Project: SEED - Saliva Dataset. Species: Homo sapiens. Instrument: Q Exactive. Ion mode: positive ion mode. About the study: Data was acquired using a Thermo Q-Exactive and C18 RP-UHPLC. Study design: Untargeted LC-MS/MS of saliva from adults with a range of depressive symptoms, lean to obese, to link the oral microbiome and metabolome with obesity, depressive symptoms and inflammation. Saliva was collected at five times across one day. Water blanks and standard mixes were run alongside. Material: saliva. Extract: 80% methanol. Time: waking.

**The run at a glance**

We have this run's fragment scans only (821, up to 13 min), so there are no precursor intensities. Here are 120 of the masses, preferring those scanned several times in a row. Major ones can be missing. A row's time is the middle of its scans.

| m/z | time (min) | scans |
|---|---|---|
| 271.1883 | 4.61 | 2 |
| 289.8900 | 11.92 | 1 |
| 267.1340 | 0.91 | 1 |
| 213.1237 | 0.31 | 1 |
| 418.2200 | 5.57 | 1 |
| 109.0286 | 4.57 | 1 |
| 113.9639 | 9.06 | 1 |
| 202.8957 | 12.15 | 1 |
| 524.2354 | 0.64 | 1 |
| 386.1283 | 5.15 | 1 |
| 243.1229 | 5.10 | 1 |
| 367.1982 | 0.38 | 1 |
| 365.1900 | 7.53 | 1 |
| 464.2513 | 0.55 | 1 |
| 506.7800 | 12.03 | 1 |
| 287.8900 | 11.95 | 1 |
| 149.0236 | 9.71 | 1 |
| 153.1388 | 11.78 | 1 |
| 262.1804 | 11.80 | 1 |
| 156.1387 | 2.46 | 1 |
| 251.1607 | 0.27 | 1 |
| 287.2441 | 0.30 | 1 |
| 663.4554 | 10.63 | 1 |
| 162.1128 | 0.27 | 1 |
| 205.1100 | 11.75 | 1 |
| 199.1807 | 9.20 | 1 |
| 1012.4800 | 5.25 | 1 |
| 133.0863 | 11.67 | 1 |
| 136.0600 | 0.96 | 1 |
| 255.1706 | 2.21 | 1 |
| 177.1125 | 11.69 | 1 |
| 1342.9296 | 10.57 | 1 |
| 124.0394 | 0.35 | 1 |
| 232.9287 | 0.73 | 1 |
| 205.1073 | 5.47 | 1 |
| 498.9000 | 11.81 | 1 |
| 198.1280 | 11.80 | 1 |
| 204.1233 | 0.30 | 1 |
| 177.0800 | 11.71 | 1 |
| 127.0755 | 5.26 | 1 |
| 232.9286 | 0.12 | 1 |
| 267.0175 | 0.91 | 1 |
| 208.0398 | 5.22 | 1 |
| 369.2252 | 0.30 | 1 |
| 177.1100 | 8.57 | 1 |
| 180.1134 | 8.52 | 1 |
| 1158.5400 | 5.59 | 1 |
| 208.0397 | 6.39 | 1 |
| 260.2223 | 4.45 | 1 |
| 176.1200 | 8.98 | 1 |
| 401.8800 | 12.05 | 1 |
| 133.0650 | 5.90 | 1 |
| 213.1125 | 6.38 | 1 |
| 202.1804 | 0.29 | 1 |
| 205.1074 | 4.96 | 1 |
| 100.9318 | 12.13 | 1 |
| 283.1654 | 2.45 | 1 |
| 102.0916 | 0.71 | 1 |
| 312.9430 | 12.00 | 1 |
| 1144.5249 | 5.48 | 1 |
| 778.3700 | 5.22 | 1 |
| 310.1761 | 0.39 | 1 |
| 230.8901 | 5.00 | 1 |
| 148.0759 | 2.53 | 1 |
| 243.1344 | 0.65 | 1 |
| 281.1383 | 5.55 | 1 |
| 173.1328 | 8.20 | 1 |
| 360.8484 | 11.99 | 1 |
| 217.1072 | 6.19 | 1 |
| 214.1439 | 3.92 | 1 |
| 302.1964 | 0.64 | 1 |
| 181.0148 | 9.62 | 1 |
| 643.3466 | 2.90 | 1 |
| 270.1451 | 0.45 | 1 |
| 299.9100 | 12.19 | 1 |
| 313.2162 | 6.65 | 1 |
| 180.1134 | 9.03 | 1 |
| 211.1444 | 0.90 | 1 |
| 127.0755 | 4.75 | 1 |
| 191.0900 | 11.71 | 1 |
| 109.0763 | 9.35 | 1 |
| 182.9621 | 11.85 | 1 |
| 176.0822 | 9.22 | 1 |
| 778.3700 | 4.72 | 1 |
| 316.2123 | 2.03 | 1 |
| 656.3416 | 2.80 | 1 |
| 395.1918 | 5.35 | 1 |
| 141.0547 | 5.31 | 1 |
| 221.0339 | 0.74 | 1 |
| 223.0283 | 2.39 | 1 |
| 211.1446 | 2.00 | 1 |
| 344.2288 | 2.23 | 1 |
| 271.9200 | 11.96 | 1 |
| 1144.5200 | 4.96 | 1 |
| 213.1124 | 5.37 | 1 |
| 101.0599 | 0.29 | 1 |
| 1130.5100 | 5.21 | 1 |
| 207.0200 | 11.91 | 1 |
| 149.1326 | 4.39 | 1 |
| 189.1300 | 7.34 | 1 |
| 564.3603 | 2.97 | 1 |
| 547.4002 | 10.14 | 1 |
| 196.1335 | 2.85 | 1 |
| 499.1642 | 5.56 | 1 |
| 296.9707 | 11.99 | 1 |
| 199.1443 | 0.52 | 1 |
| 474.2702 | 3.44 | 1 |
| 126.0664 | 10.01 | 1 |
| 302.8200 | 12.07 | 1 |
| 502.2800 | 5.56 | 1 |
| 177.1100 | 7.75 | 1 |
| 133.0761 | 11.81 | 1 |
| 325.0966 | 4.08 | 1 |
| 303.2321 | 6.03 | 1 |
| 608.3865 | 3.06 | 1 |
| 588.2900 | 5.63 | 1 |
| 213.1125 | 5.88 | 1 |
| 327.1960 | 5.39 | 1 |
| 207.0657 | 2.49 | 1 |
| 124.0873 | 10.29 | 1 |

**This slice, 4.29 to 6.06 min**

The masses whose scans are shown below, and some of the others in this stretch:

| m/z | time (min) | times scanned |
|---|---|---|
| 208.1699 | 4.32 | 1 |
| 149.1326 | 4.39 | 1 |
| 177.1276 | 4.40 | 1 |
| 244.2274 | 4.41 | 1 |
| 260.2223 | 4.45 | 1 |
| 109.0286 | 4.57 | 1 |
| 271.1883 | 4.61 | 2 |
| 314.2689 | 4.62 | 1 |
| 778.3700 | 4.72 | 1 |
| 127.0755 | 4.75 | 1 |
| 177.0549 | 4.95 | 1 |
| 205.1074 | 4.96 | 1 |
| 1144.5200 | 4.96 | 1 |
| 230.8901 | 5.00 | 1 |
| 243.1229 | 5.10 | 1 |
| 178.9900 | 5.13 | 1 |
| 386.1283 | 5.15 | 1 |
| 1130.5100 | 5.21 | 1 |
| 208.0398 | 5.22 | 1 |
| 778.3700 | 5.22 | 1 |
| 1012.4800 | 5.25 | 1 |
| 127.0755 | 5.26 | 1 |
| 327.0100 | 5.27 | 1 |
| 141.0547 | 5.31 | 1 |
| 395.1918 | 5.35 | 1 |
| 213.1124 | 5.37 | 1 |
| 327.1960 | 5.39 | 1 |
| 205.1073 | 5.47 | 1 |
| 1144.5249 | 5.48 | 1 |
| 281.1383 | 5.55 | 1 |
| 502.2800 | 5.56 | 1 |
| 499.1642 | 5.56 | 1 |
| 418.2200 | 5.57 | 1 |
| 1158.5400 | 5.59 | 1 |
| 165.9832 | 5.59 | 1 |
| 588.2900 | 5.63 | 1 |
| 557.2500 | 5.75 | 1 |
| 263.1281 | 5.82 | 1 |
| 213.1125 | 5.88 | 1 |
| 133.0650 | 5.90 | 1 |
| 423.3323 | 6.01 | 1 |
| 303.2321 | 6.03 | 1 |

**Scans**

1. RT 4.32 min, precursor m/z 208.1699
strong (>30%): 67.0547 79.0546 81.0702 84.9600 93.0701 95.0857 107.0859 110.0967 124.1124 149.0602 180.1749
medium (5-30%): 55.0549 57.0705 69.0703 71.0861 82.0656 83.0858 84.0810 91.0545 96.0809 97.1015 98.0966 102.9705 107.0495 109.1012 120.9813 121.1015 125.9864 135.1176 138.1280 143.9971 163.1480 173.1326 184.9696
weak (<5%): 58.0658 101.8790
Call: Best ion formula, uncertain: C13H22NO+.
Ranked candidates for C13H23NO2 [M+H-H2O]+:
- 12-cyanododecanoic acid, N#CCCCCCCCCCCCC(=O)O, p=0.12
- something else, p=0.88
Fragment ions:
- m/z 180.1749 C12H22N+ (loss of CO)
- m/z 173.1326 C13H17+ (loss of H2O + NH3)
- m/z 163.1480 C12H19+ (loss of CH3NO)
- m/z 138.1280 C9H16N+ (loss of C4H6O)
- m/z 135.1176 C10H15+ (loss of C3H7NO)
- m/z 124.1124 C8H14N+ (loss of C5H8O)
- m/z 121.1015 C9H13+ (loss of C4H9NO)
- m/z 110.0967 C7H12N+ (loss of C6H10O)
- m/z 109.1012 C8H13+ (loss of C5H9NO)
- m/z 107.0859 C8H11+
- m/z 107.0495 C7H7O+
- m/z 98.0966 C6H12N+
- m/z 97.1015 C7H13+
- m/z 96.0809 C6H10N+
- m/z 95.0857 C7H11+
- m/z 93.0701 C7H9+
- m/z 91.0545 C7H7+
- m/z 84.0810 C5H10N+
- m/z 83.0858 C6H11+
- m/z 82.0656 C5H8N+
- m/z 81.0702 C6H9+
- m/z 79.0546 C6H7+
- m/z 71.0861 C5H11+
- m/z 69.0703 C5H9+
- m/z 67.0547 C5H7+
- m/z 58.0658 C3H8N+
- m/z 57.0705 C4H9+
- m/z 55.0549 C4H7+

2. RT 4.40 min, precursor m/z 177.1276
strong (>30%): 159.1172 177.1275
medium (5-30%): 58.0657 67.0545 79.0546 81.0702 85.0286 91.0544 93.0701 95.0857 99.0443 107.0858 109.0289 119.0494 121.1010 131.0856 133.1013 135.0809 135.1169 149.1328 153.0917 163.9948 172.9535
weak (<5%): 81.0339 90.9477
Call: Ion formula C12H17O+; adduct and structure open.
Fragment ions:
- m/z 177.1275 C12H17O+ (precursor)
- m/z 159.1172 C12H15+ (loss of H2O)
- m/z 149.1328 C11H17+ (loss of CO)
- m/z 135.1169 C10H15+ (loss of C2H2O)
- m/z 135.0809 C9H11O+ (loss of C3H6)
- m/z 133.1013 C10H13+ (loss of C2H4O)
- m/z 131.0856 C10H11+ (loss of C2H6O)
- m/z 121.1010 C9H13+ (loss of C3H4O)
- m/z 119.0494 C8H7O+ (loss of C4H10)
- m/z 107.0858 C8H11+ (loss of C4H6O)
- m/z 95.0857 C7H11+ (loss of C5H6O)
- m/z 93.0701 C7H9+ (loss of C5H8O)
- m/z 91.0544 C7H7+ (loss of C5H10O)
- m/z 81.0702 C6H9+ (loss of C6H8O)
- m/z 81.0339 C5H5O+ (loss of C7H12)
- m/z 79.0546 C6H7+ (loss of C6H10O)
- m/z 67.0545 C5H7+

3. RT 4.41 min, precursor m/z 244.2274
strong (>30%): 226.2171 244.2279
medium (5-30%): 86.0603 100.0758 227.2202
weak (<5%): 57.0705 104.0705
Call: Ion C14H30NO2+, likely [M+H]+ of C14H29NO2; structure open.
Fragment ions:
- m/z 244.2279 C14H30NO2+ (precursor)
- m/z 226.2171 C14H28NO+ (loss of H2O)
- m/z 100.0758 C5H10NO+
- m/z 86.0603 C4H8NO+

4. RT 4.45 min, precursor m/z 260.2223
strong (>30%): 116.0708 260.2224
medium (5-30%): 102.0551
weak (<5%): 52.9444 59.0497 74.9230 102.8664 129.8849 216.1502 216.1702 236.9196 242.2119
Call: Ion C14H30NO3+, likely [M+H]+ of C14H29NO3; structure open.
Fragment ions:
- m/z 260.2224 C14H30NO3+ (precursor)
- m/z 242.2119 C14H28NO2+ (loss of H2O)
- m/z 116.0708 C5H10NO2+
- m/z 102.0551 C4H8NO2+

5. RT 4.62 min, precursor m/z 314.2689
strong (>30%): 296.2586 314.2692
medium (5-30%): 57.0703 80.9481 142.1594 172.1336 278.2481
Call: Ion formula C18H36NO3+; adduct and structure open.
Fragment ions:
- m/z 314.2692 C18H36NO3+ (precursor)
- m/z 296.2586 C18H34NO2+ (loss of H2O)
- m/z 278.2481 C18H32NO+ (loss of 2 H2O)
- m/z 172.1336 C9H18NO2+
- m/z 142.1594 C9H20N+
- m/z 57.0703 C4H9+

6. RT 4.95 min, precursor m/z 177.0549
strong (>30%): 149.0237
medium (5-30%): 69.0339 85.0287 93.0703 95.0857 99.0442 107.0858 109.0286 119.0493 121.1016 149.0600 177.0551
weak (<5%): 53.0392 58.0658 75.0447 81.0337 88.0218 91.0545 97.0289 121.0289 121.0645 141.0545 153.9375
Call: Ion formula C10H9O3+; adduct and structure open.
Fragment ions:
- m/z 177.0551 C10H9O3+ (precursor)
- m/z 149.0600 C9H9O2+ (loss of CO)
- m/z 149.0237 C8H5O3+ (loss of C2H4)
- m/z 121.0289 C7H5O2+ (loss of C3H4O)
- m/z 119.0493 C8H7O+ (loss of C2H2O2)
- m/z 109.0286 C6H5O2+ (loss of C4H4O)
- m/z 97.0289 C5H5O2+ (loss of C5H4O)
- m/z 93.0703 C7H9+ (loss of C3O3)
- m/z 85.0287 C4H5O2+ (loss of C6H4O)
- m/z 69.0339 C4H5O+

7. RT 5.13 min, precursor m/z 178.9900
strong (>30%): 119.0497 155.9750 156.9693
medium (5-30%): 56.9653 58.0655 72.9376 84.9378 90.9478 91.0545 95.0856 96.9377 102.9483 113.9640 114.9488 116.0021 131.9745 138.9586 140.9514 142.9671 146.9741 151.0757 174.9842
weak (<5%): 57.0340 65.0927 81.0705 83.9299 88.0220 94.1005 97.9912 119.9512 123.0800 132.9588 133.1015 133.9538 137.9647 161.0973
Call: Reads as inorganic or metal-containing ion.

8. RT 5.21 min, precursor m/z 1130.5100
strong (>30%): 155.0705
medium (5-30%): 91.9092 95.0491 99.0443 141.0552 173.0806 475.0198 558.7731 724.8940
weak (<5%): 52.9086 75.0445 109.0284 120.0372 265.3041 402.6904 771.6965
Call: Ion formula C46H84NO30+; adduct and structure open. This ion alone may not settle the call.
Fragment ions:
- m/z 475.0198 C13H15O19+
- m/z 173.0806 C8H13O4+
- m/z 155.0705 C8H11O3+
- m/z 141.0552 C7H9O3+
- m/z 109.0284 C6H5O2+
- m/z 99.0443 C5H7O2+
- m/z 95.0491 C6H7O+
- m/z 75.0445 C3H7O2+

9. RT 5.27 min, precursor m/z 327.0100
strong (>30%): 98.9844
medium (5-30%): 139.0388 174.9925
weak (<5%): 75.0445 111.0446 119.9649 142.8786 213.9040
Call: Best ion formula, uncertain: C9H19Cl3O4P+.
Ranked candidates for C9H18Cl3O4P [M+H]+:
- Tris(2-chloropropyl) phosphate, CC(Cl)COP(=O)(OCC(C)Cl)OCC(C)Cl, p=0.37
- Tris(1-chloro-2-propyl)phosphate, CC(CCl)OP(=O)(OC(C)CCl)OC(C)CCl, p=0.17
- bis(1-chloropropan-2-yl) 2-chloropropyl phosphate, CC(Cl)COP(=O)(OC(C)CCl)OC(C)CCl, p=0.06
- 1-chloropropan-2-yl bis(2-chloropropyl) phosphate, CC(Cl)COP(=O)(OCC(C)Cl)OC(C)CCl, p=0.04
- Tris(3-chloropropyl) phosphate, O=P(OCCCCl)(OCCCCl)OCCCCl, p=0.04
- something else, p=0.32

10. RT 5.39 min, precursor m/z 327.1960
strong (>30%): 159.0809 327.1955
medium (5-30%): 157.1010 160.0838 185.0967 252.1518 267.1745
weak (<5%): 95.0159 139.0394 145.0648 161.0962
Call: Best ion formula, uncertain: C21H27O3+.
Fragment ions:
- m/z 327.1955 C21H27O3+ (precursor)
- m/z 267.1745 C19H23O+ (loss of C2H4O2)
- m/z 252.1518 C18H20O+•
- m/z 185.0967 C13H13O+
- m/z 159.0809 C11H11O+
- m/z 157.1010 C12H13+

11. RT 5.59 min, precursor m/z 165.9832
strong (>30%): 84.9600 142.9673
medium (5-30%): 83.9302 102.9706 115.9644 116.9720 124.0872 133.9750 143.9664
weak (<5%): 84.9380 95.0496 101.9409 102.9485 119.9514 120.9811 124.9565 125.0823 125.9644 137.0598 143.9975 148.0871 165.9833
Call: Reads as inorganic or metal-containing ion.

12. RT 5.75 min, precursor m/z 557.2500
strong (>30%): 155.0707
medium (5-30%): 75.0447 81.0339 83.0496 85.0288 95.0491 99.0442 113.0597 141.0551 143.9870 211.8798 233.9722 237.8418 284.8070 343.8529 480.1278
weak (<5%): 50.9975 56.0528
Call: Low-mass fragments fit 155.0707 C8H11O3+, 141.0551 C7H9O3+, 113.0597 C6H9O2+, 99.0442 C5H7O2+, 95.0491 C6H7O+, 85.0288 C4H5O2+, 83.0496 C5H7O+, 81.0339 C5H5O+, 75.0447 C3H7O2+. Formula candidates: C29H37N2O9+, score 0.36.

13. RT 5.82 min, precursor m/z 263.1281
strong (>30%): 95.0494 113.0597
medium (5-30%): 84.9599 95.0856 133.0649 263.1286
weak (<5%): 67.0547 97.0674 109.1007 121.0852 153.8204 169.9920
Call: Ion formula C15H19O4+; adduct and structure open.
Fragment ions:
- m/z 263.1286 C15H19O4+ (precursor)
- m/z 133.0649 C9H9O+
- m/z 113.0597 C6H9O2+
- m/z 109.1007 C8H13+
- m/z 95.0856 C7H11+
- m/z 95.0494 C6H7O+
- m/z 67.0547 C5H7+

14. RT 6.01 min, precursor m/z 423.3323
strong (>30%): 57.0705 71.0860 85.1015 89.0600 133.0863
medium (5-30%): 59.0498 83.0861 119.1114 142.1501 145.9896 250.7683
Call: Ion C22H47O7+, likely [M+H]+ of C22H46O7; structure open. Class: Organooxygen compounds.
Fragment ions:
- m/z 133.0863 C6H13O3+
- m/z 89.0600 C4H9O2+
- m/z 85.1015 C6H13+
- m/z 83.0861 C6H11+
- m/z 71.0860 C5H11+
- m/z 59.0498 C3H7O+
- m/z 57.0705 C4H9+

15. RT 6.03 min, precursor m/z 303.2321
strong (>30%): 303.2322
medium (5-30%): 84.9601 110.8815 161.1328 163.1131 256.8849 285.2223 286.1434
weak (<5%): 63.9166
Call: Best ion formula, uncertain: C20H31O2+.
Fragment ions:
- m/z 303.2322 C20H31O2+ (precursor)
- m/z 285.2223 C20H29O+ (loss of H2O)
- m/z 163.1131 C11H15O+
- m/z 161.1328 C12H17+

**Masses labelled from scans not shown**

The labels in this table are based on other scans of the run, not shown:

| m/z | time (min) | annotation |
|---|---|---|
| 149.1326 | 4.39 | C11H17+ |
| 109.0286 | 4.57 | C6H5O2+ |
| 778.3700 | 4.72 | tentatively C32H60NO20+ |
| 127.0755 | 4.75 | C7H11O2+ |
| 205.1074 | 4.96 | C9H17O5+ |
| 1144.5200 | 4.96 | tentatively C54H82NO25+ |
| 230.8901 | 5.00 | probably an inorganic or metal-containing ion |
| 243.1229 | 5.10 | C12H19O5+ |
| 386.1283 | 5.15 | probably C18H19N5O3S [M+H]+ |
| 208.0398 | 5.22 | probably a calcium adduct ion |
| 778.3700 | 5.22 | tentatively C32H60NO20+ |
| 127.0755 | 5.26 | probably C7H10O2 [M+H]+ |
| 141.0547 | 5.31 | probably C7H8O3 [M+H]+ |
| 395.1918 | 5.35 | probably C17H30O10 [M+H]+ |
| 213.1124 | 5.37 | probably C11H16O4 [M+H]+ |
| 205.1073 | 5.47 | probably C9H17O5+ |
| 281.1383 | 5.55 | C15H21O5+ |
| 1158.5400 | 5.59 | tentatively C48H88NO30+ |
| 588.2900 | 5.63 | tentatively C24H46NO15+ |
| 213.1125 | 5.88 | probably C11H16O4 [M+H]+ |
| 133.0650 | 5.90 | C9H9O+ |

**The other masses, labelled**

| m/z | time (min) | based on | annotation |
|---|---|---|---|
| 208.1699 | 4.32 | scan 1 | tentatively C13H22NO+ |
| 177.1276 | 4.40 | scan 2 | C12H17O+ |
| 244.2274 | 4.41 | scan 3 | probably C14H29NO2 [M+H]+ |
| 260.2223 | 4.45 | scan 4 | probably C14H29NO3 [M+H]+ |
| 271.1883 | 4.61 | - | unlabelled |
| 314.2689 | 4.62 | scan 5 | C18H36NO3+ |
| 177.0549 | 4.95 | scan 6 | C10H9O3+ |
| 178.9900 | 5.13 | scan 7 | probably an inorganic or metal-containing ion |
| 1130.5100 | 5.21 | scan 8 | probably C46H84NO30+ |
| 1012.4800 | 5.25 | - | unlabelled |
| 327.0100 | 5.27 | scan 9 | tentatively C9H19Cl3O4P+ |
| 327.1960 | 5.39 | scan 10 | tentatively C21H27O3+ |
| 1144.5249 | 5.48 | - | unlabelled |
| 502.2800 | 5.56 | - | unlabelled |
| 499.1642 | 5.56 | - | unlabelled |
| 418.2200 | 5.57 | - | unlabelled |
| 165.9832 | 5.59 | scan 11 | probably an inorganic or metal-containing ion |
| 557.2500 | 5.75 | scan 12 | unlabelled |
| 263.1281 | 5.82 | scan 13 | C15H19O4+ |
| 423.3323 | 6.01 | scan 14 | probably C22H46O7 [M+H]+ |
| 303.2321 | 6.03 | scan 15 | tentatively C20H31O2+ |